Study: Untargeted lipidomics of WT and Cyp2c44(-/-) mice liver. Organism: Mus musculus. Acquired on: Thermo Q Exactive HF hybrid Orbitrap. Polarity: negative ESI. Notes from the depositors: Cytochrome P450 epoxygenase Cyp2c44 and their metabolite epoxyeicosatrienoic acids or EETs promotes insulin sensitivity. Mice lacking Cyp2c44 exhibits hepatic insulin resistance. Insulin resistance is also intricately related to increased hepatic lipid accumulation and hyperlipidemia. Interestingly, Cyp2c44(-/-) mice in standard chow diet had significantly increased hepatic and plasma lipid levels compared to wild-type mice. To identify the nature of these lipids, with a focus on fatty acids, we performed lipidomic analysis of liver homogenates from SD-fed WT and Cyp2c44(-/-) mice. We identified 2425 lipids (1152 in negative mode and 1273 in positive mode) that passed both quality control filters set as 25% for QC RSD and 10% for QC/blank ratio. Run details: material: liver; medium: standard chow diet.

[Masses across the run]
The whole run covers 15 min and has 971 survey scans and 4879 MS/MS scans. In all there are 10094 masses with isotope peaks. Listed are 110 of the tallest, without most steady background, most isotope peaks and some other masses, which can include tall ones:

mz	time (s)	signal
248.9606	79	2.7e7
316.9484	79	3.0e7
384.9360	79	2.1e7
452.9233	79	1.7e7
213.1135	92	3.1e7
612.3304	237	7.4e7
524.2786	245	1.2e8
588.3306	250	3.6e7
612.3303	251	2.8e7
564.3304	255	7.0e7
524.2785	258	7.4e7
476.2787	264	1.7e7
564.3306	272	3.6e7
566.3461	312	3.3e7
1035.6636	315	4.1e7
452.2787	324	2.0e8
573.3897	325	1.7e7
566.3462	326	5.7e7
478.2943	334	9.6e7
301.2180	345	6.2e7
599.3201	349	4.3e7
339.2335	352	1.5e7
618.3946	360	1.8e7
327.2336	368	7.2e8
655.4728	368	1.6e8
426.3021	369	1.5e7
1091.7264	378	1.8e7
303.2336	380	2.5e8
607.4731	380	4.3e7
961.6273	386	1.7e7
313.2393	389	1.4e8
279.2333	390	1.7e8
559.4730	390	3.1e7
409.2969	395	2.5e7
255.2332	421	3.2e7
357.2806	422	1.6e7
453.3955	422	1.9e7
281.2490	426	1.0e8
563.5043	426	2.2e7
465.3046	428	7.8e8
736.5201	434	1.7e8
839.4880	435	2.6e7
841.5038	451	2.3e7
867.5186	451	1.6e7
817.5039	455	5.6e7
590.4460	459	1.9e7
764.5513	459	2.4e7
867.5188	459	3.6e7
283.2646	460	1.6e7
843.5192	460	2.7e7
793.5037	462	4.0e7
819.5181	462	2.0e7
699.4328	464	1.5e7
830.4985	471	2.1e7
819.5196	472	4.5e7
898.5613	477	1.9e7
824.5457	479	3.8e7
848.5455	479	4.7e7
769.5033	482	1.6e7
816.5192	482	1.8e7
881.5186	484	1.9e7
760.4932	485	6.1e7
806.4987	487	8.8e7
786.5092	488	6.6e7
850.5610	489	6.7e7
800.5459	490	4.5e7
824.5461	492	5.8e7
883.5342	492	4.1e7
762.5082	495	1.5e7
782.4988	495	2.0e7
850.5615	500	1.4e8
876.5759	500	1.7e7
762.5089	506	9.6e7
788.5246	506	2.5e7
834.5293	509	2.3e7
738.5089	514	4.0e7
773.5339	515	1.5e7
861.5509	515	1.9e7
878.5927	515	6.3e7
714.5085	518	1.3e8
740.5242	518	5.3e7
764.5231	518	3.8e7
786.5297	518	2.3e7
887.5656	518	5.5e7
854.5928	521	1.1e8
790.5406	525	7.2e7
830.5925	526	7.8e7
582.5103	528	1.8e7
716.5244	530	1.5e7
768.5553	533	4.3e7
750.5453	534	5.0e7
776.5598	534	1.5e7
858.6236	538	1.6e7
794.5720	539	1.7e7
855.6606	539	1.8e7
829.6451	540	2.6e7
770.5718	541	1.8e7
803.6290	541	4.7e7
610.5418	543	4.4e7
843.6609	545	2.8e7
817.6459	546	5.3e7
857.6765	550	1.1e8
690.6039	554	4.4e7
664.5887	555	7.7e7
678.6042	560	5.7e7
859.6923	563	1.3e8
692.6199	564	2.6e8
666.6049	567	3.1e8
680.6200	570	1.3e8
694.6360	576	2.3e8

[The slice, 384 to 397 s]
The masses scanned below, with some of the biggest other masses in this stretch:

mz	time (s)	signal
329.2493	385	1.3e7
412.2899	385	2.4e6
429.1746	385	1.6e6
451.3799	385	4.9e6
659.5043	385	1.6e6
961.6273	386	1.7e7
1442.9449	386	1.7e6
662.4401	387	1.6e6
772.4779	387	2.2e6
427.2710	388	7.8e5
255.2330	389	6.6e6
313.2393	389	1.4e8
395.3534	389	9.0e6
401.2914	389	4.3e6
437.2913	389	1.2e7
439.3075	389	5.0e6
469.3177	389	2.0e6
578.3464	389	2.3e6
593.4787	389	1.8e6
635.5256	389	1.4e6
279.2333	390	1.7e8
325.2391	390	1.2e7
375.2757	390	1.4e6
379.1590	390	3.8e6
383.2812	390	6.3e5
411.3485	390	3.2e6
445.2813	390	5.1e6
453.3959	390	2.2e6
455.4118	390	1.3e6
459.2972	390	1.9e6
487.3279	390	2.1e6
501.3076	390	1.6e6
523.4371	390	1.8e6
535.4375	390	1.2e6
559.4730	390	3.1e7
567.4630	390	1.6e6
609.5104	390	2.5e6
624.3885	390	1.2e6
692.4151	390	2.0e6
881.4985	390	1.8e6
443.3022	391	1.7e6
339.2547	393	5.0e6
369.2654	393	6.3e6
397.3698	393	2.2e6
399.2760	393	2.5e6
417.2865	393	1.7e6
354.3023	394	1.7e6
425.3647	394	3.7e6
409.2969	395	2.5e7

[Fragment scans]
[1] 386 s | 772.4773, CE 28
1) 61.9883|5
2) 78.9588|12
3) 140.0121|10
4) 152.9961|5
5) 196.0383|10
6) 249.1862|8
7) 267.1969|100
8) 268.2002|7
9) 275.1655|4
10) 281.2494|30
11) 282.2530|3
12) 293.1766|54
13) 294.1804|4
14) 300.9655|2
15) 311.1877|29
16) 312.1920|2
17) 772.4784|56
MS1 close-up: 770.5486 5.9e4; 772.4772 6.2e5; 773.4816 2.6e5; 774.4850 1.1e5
Ion formula probably C40H71NO11P-.
Assigned peaks:
- 78.9588 = O3P-
- 140.0121 = C2H7NO4P-
- 152.9961 = C3H6O5P-
- 196.0383 = C5H11NO5P-
- 249.1862 = C16H25O2-
- 267.1969 = C16H27O3-
- 275.1655 = C17H23O3-
- 281.2494 = C18H33O2-
- 293.1766 = C17H25O4-
- 311.1877 = C17H27O5-
- 772.4784 = precursor

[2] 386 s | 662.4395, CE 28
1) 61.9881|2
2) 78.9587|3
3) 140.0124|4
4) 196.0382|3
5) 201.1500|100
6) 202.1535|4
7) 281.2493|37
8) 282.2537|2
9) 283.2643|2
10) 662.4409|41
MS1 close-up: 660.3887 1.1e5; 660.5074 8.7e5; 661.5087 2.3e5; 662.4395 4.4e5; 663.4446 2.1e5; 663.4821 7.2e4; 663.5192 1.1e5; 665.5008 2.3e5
Tentatively the lipid PE 29:1;O (C34H66NO9P, [M-H]-).
Assigned peaks:
- 201.1500 = C11H21O3-
- 281.2493 = C18H33O2-
- 662.4409 = precursor

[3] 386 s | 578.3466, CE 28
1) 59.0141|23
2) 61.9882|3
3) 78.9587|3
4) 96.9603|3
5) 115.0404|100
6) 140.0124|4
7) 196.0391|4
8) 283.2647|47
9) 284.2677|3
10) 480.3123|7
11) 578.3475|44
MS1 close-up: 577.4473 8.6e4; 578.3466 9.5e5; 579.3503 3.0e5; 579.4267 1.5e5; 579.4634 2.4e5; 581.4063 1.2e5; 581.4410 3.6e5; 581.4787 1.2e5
Tentatively the lipid PE 23:1;O (C28H54NO9P, [M-H]-).
Assigned peaks:
- 59.0141 = C2H3O2-
- 115.0404 = C5H7O3-
- 196.0391 = C5H11NO5P-
- 283.2647 = C18H35O2-
- 578.3475 = precursor

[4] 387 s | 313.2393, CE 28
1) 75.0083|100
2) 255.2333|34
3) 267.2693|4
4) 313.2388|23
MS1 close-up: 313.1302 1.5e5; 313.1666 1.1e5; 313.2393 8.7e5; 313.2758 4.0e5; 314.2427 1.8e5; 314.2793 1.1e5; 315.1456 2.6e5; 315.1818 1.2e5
Composition C18H33O4-; not identified further.
Assigned peaks:
- 75.0083 = C2H3O3-
- 255.2333 = C16H31O2- (C2H2O2 lost)
- 313.2388 = precursor

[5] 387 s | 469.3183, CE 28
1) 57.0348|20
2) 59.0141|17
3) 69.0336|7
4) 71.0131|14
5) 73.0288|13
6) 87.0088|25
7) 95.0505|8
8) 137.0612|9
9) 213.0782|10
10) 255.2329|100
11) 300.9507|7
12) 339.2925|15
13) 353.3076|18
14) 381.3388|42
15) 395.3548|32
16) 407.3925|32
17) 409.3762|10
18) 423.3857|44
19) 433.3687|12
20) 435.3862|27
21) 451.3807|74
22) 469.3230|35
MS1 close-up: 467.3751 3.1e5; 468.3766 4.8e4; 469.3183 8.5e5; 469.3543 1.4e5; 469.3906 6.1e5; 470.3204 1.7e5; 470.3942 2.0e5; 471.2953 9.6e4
Ion C26H45O7-, likely [M+CH3COO]- of C24H42O5; structure open. Another ion of the same compound would help confirm this.
Assigned peaks:
- 57.0348 = C3H5O-
- 59.0141 = C2H3O2-
- 71.0131 = C3H3O2-
- 73.0288 = C3H5O2-
- 87.0088 = C3H3O3-
- 95.0505 = C6H7O-
- 137.0612 = C8H9O2-
- 213.0782 = C10H13O5-
- 255.2329 = C16H31O2-
- 353.3076 = C22H41O3-
- 381.3388 = C24H45O3- (C2O4 lost)
- 469.3230 = precursor

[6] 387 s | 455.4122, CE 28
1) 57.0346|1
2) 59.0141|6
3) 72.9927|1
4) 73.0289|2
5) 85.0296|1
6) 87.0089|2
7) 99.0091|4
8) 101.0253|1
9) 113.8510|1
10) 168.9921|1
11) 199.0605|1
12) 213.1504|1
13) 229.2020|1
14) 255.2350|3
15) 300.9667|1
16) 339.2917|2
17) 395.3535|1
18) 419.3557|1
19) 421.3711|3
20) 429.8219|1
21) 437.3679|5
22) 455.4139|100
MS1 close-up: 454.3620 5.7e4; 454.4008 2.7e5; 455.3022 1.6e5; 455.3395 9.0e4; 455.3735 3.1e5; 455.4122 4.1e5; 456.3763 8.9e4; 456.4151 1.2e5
Ion formula probably C28H55O4-. The spectrum may be mixed.
Assigned peaks:
- 57.0346 = C3H5O-
- 59.0141 = C2H3O2-
- 72.9927 = C2HO3-
- 73.0289 = C3H5O2-
- 85.0296 = C4H5O2-
- 87.0089 = C3H3O3-
- 99.0091 = C4H3O3-
- 101.0253 = C4H5O3-
- 213.1504 = C12H21O3-
- 339.2917 = C21H39O3-
- 395.3535 = C25H47O3- (C3H8O lost)
- 421.3711 = C27H49O3-
- 455.4139 = precursor

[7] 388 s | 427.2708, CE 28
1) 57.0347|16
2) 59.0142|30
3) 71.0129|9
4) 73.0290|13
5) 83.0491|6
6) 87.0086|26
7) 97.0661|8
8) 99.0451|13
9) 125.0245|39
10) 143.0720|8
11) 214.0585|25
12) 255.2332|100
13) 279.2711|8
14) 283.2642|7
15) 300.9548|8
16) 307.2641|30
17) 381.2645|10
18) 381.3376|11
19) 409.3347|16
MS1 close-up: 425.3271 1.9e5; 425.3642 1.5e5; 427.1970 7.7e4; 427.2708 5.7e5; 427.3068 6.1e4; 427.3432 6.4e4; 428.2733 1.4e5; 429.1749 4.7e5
Ion formula probably C23H39O7-.
Assigned peaks:
- 57.0347 = C3H5O-
- 59.0142 = C2H3O2-
- 73.0290 = C3H5O2-
- 87.0086 = C3H3O3-
- 97.0661 = C6H9O-
- 99.0451 = C5H7O2-
- 125.0245 = C6H5O3-
- 143.0720 = C7H11O3-
- 255.2332 = C16H31O2-
- 283.2642 = C18H35O2-
- 307.2641 = C20H35O2-
- 381.2645 = C22H37O5- (CH2O2 lost)

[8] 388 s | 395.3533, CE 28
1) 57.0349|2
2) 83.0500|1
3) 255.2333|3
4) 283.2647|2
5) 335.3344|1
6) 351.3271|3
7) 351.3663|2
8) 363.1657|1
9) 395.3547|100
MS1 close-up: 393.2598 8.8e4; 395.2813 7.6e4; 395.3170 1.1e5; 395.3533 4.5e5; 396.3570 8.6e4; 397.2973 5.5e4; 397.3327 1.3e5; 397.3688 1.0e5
Composition C25H47O3-; not identified further.
Assigned peaks:
- 57.0349 = C3H5O-
- 83.0500 = C5H7O-
- 255.2333 = C16H31O2-
- 283.2647 = C18H35O2-
- 351.3271 = C23H43O2- (C2H4O lost)
- 395.3547 = precursor

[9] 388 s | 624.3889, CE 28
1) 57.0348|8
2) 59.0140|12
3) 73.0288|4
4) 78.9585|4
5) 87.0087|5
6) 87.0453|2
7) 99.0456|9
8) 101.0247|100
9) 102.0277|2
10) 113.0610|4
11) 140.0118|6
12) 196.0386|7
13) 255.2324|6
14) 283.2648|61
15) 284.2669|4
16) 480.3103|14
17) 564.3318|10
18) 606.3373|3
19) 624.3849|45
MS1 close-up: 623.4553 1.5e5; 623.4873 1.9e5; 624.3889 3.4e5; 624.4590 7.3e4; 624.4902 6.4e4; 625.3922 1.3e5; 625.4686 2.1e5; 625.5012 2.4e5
The ion is best explained as C30H59NO10P-.
Assigned peaks:
- 57.0348 = C3H5O-
- 59.0140 = C2H3O2-
- 78.9585 = O3P-
- 87.0087 = C3H3O3-
- 99.0456 = C5H7O2-
- 101.0247 = C4H5O3-
- 140.0118 = C2H7NO4P-
- 196.0386 = C5H11NO5P-
- 255.2324 = C16H31O2-
- 283.2648 = C18H35O2-
- 480.3103 = C23H47NO7P-
- 564.3318 = C27H51NO9P- (C3H8O lost)
- 624.3849 = precursor

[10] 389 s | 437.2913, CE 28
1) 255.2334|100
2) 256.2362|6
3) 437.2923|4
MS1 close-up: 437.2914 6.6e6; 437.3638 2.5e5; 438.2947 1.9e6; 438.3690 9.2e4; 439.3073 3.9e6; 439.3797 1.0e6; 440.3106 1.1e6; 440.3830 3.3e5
Ion formula probably C25H41O6-.
Assigned peaks:
- 255.2334 = C16H31O2-
- 437.2923 = precursor

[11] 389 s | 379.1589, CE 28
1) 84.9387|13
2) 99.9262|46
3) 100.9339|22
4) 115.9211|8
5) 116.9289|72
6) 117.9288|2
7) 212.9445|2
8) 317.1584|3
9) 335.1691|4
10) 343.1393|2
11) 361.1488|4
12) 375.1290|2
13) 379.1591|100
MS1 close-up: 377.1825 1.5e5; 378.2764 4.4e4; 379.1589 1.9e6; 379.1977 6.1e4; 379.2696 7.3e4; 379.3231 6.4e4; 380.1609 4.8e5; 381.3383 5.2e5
Likely metal adduct ion.

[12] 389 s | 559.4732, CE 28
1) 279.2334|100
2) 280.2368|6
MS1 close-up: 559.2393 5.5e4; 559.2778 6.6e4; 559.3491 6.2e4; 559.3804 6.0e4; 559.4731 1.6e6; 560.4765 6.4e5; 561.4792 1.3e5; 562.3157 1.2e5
Ion formula probably C36H63O4-.
Assigned peaks:
- 279.2334 = C18H31O2-

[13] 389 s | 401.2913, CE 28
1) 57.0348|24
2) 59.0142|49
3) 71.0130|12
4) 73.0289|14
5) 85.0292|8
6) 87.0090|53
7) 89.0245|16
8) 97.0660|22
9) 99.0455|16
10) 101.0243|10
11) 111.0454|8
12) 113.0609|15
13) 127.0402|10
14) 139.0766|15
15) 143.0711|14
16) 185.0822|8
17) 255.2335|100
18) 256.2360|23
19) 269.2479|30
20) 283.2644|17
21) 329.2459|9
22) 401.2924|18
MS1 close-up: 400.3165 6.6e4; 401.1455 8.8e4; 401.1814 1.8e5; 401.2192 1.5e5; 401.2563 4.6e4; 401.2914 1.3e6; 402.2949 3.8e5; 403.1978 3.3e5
[M-H]- of C22H42O6; a weak lead is Span 40, CCCCCCCCCCCCCCCC(=O)OCC(O)C1OCC(O)C1O or something close to it.
Assigned peaks:
- 57.0348 = C3H5O-
- 59.0142 = C2H3O2-
- 71.0130 = C3H3O2-
- 73.0289 = C3H5O2-
- 85.0292 = C4H5O2-
- 87.0090 = C3H3O3-
- 89.0245 = C3H5O3-
- 97.0660 = C6H9O-
- 99.0455 = C5H7O2-
- 101.0243 = C4H5O3-
- 111.0454 = C6H7O2-
- 113.0609 = C6H9O2-
- 127.0402 = C6H7O3-
- 139.0766 = C8H11O2-
- 143.0711 = C7H11O3-
- 185.0822 = C9H13O4-
- 255.2335 = C16H31O2-
- 283.2644 = C18H35O2-
- 401.2924 = precursor
Chance of each structure for C22H42O6 [M-H]-:
- Span 40, CCCCCCCCCCCCCCCC(=O)OCC(O)C1OCC(O)C1O: 0.46
- CCCCCCCCCCCCCCCC(=O)OC1OC(C)C(O)C(O)C1O: 0.03
- Triethylene glycol bis(2-ethylhexanoate), CCCCC(CC)C(=O)OCCOCCOCCOC(=O)C(CC)CCCC: 0.03
- something else: 0.48

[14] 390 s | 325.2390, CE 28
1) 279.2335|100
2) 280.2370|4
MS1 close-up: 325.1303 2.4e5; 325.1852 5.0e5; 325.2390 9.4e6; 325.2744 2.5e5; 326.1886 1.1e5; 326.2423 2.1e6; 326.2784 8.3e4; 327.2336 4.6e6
Composition C19H33O4-; not identified further.
Assigned peaks:
- 279.2335 = C18H31O2- (CH2O2 lost)

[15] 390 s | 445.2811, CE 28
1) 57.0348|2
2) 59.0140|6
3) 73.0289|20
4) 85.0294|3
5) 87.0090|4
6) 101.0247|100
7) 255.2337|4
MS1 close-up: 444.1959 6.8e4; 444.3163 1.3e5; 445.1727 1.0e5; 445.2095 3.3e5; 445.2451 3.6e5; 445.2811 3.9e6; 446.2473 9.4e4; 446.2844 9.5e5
Ion formula probably C23H41O8-.
Assigned peaks:
- 59.0140 = C2H3O2-
- 73.0289 = C3H5O2-
- 87.0090 = C3H3O3-
- 101.0247 = C4H5O3-
- 255.2337 = C16H31O2-

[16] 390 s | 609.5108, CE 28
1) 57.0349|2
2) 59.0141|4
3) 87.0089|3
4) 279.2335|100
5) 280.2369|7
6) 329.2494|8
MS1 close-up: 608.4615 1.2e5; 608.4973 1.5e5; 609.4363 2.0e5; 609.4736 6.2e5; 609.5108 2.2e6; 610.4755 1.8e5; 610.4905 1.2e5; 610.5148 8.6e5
The ion is best explained as C37H69O6-.
Assigned peaks:
- 279.2335 = C18H31O2-
- 329.2494 = C22H33O2-

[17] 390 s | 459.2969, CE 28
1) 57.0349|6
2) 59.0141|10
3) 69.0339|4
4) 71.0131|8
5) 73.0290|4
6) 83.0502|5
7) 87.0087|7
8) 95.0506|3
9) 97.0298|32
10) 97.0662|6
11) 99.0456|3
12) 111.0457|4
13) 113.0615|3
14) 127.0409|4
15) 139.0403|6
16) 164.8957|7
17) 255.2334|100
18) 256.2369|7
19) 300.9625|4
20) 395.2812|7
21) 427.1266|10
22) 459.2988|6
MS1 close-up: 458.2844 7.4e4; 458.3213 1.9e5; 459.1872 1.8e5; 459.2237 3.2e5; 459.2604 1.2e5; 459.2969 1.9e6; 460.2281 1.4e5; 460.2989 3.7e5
Ion formula probably C24H43O8-.
Assigned peaks:
- 57.0349 = C3H5O-
- 59.0141 = C2H3O2-
- 69.0339 = C4H5O-
- 71.0131 = C3H3O2-
- 83.0502 = C5H7O-
- 87.0087 = C3H3O3-
- 97.0298 = C5H5O2-
- 97.0662 = C6H9O-
- 139.0403 = C7H7O3-
- 255.2334 = C16H31O2-
- 395.2812 = C23H39O5- (CH2O2 + H2O lost)
- 459.2988 = precursor

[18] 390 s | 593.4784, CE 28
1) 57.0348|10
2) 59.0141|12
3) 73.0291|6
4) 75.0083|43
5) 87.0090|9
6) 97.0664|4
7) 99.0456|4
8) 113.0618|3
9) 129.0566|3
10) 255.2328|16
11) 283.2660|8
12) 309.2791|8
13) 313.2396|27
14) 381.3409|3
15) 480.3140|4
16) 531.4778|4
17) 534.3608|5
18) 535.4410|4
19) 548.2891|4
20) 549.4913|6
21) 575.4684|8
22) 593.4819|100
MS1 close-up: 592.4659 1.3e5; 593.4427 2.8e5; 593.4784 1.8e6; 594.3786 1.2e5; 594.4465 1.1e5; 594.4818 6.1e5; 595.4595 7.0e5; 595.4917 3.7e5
Formula only (level 4): C36H66O6, [M-H]-.
Assigned peaks:
- 57.0348 = C3H5O-
- 59.0141 = C2H3O2-
- 73.0291 = C3H5O2-
- 75.0083 = C2H3O3-
- 87.0090 = C3H3O3-
- 97.0664 = C6H9O-
- 99.0456 = C5H7O2-
- 113.0618 = C6H9O2-
- 129.0566 = C6H9O3-
- 255.2328 = C16H31O2-
- 313.2396 = C18H33O4-
- 531.4778 = C35H63O3- (CH2O3 lost)
- 549.4913 = C35H65O4- (CO2 lost)
- 575.4684 = C36H63O5- (H2O lost)
- 593.4819 = precursor

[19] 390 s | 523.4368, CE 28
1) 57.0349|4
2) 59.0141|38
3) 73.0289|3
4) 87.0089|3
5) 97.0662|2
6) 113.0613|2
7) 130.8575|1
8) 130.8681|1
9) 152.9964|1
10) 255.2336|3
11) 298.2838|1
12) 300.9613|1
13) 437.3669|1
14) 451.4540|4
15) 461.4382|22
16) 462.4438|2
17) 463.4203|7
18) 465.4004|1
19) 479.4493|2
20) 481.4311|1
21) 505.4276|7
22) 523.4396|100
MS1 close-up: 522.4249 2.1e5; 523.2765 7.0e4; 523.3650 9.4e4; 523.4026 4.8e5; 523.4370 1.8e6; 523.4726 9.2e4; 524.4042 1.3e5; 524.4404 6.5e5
Ion formula probably C32H59O5-.
Assigned peaks:
- 57.0349 = C3H5O-
- 59.0141 = C2H3O2-
- 73.0289 = C3H5O2-
- 87.0089 = C3H3O3-
- 97.0662 = C6H9O-
- 113.0613 = C6H9O2-
- 255.2336 = C16H31O2-
- 451.4540 = C30H59O2- (C2O3 lost)
- 461.4382 = C31H57O2- (CH2O3 lost)
- 479.4493 = C31H59O3- (CO2 lost)
- 505.4276 = C32H57O4- (H2O lost)
- 523.4396 = precursor

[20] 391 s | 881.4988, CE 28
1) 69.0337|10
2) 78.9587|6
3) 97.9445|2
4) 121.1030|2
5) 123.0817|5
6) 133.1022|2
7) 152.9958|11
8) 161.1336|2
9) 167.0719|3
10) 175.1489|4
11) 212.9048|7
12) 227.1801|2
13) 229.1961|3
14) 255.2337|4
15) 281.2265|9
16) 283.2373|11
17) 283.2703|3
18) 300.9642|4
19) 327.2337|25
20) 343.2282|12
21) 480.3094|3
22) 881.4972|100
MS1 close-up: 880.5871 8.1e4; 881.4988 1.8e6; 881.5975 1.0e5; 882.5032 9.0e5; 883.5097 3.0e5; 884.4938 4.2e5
Ion formula probably C50H74O11P-.
Assigned peaks:
- 78.9587 = O3P-
- 121.1030 = C9H13-
- 123.0817 = C8H11O-
- 133.1022 = C10H13-
- 152.9958 = C3H6O5P-
- 161.1336 = C12H17-
- 167.0719 = C9H11O3-
- 175.1489 = C13H19-
- 227.1801 = C17H23-
- 229.1961 = C17H25-
- 255.2337 = C16H31O2-
- 281.2265 = C14H34O3P-
- 327.2337 = C22H31O2-
- 343.2282 = C22H31O3-
- 480.3094 = C27H44O7-•
- 881.4972 = precursor

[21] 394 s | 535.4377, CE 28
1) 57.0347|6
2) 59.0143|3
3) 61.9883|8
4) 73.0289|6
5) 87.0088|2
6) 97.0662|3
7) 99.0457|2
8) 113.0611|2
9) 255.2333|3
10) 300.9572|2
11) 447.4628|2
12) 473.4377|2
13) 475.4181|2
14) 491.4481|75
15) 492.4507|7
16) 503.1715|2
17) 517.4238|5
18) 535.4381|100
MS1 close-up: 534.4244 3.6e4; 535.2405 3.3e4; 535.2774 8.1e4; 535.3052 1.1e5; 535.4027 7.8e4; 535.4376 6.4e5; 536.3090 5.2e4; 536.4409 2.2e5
Composition C33H59O5-; not identified further. Class: Fatty Acyls.
Assigned peaks:
- 57.0347 = C3H5O-
- 73.0289 = C3H5O2-
- 255.2333 = C16H31O2-
- 491.4481 = C32H59O3- (CO2 lost)
- 535.4381 = precursor

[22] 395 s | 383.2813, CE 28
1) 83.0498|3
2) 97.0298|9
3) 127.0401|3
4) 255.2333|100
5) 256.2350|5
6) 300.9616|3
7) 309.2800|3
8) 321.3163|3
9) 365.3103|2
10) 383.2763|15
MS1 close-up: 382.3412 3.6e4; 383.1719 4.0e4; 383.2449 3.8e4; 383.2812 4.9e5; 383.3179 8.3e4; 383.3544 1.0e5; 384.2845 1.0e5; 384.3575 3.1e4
Ion formula probably C22H39O5-.
Assigned peaks:
- 97.0298 = C5H5O2-
- 255.2333 = C16H31O2-

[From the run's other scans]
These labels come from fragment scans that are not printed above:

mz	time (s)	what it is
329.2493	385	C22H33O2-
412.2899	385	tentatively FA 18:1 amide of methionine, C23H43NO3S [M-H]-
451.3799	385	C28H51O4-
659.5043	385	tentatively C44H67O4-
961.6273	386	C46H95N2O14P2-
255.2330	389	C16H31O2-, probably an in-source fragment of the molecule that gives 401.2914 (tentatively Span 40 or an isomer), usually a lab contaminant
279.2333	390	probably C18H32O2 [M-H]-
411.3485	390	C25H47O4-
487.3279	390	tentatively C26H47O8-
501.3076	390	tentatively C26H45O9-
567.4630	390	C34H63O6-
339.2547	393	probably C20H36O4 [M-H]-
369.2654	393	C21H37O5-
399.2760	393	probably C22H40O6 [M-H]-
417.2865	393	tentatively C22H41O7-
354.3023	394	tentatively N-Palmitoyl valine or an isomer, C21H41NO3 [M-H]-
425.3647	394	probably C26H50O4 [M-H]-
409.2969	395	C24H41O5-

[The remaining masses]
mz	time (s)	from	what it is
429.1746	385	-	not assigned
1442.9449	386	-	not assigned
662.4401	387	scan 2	tentatively PE 29:1;O, C34H66NO9P [M-H]-
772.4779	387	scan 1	tentatively C40H71NO11P-
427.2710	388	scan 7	tentatively C23H39O7-
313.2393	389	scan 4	C18H33O4-
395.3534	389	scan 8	C25H47O3-
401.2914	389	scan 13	tentatively Span 40 or an isomer, C22H42O6 [M-H]-, usually a lab contaminant
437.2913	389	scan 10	tentatively C25H41O6-
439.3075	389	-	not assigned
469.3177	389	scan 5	probably C24H42O5 [M+CH3COO]-
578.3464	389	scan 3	tentatively PE 23:1;O, C28H54NO9P [M-H]-
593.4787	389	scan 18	probably C36H66O6 [M-H]-
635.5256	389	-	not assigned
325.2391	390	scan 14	C19H33O4-
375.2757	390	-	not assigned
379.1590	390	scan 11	probably a metal adduct ion
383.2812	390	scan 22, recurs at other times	tentatively C22H39O5- (perhaps background, or a peak's tail)
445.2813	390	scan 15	tentatively C23H41O8-
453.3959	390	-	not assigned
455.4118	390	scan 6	tentatively C28H55O4- (the spectrum may be mixed)
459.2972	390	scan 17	tentatively C24H43O8-
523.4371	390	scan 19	tentatively C32H59O5-
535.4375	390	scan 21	C33H59O5-
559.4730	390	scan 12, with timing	probably [2M-H]- of the molecule that gives 279.2333 (C18H32O2)
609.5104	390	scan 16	C37H69O6-
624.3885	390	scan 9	C30H59NO10P-
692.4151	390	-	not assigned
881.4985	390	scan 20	tentatively C50H74O11P-
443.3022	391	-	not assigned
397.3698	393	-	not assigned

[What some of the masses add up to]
- At 389 s, 2 masses probably come from one molecule, tentatively Span 40 or an isomer (C22H42O6), usually a lab contaminant: 401.2914 [M-H]- and 255.2330 fragment.
- At 390 s, 2 masses probably come from one molecule, C18H32O2: 279.2333 [M-H]- and 559.4730 [2M-H]-.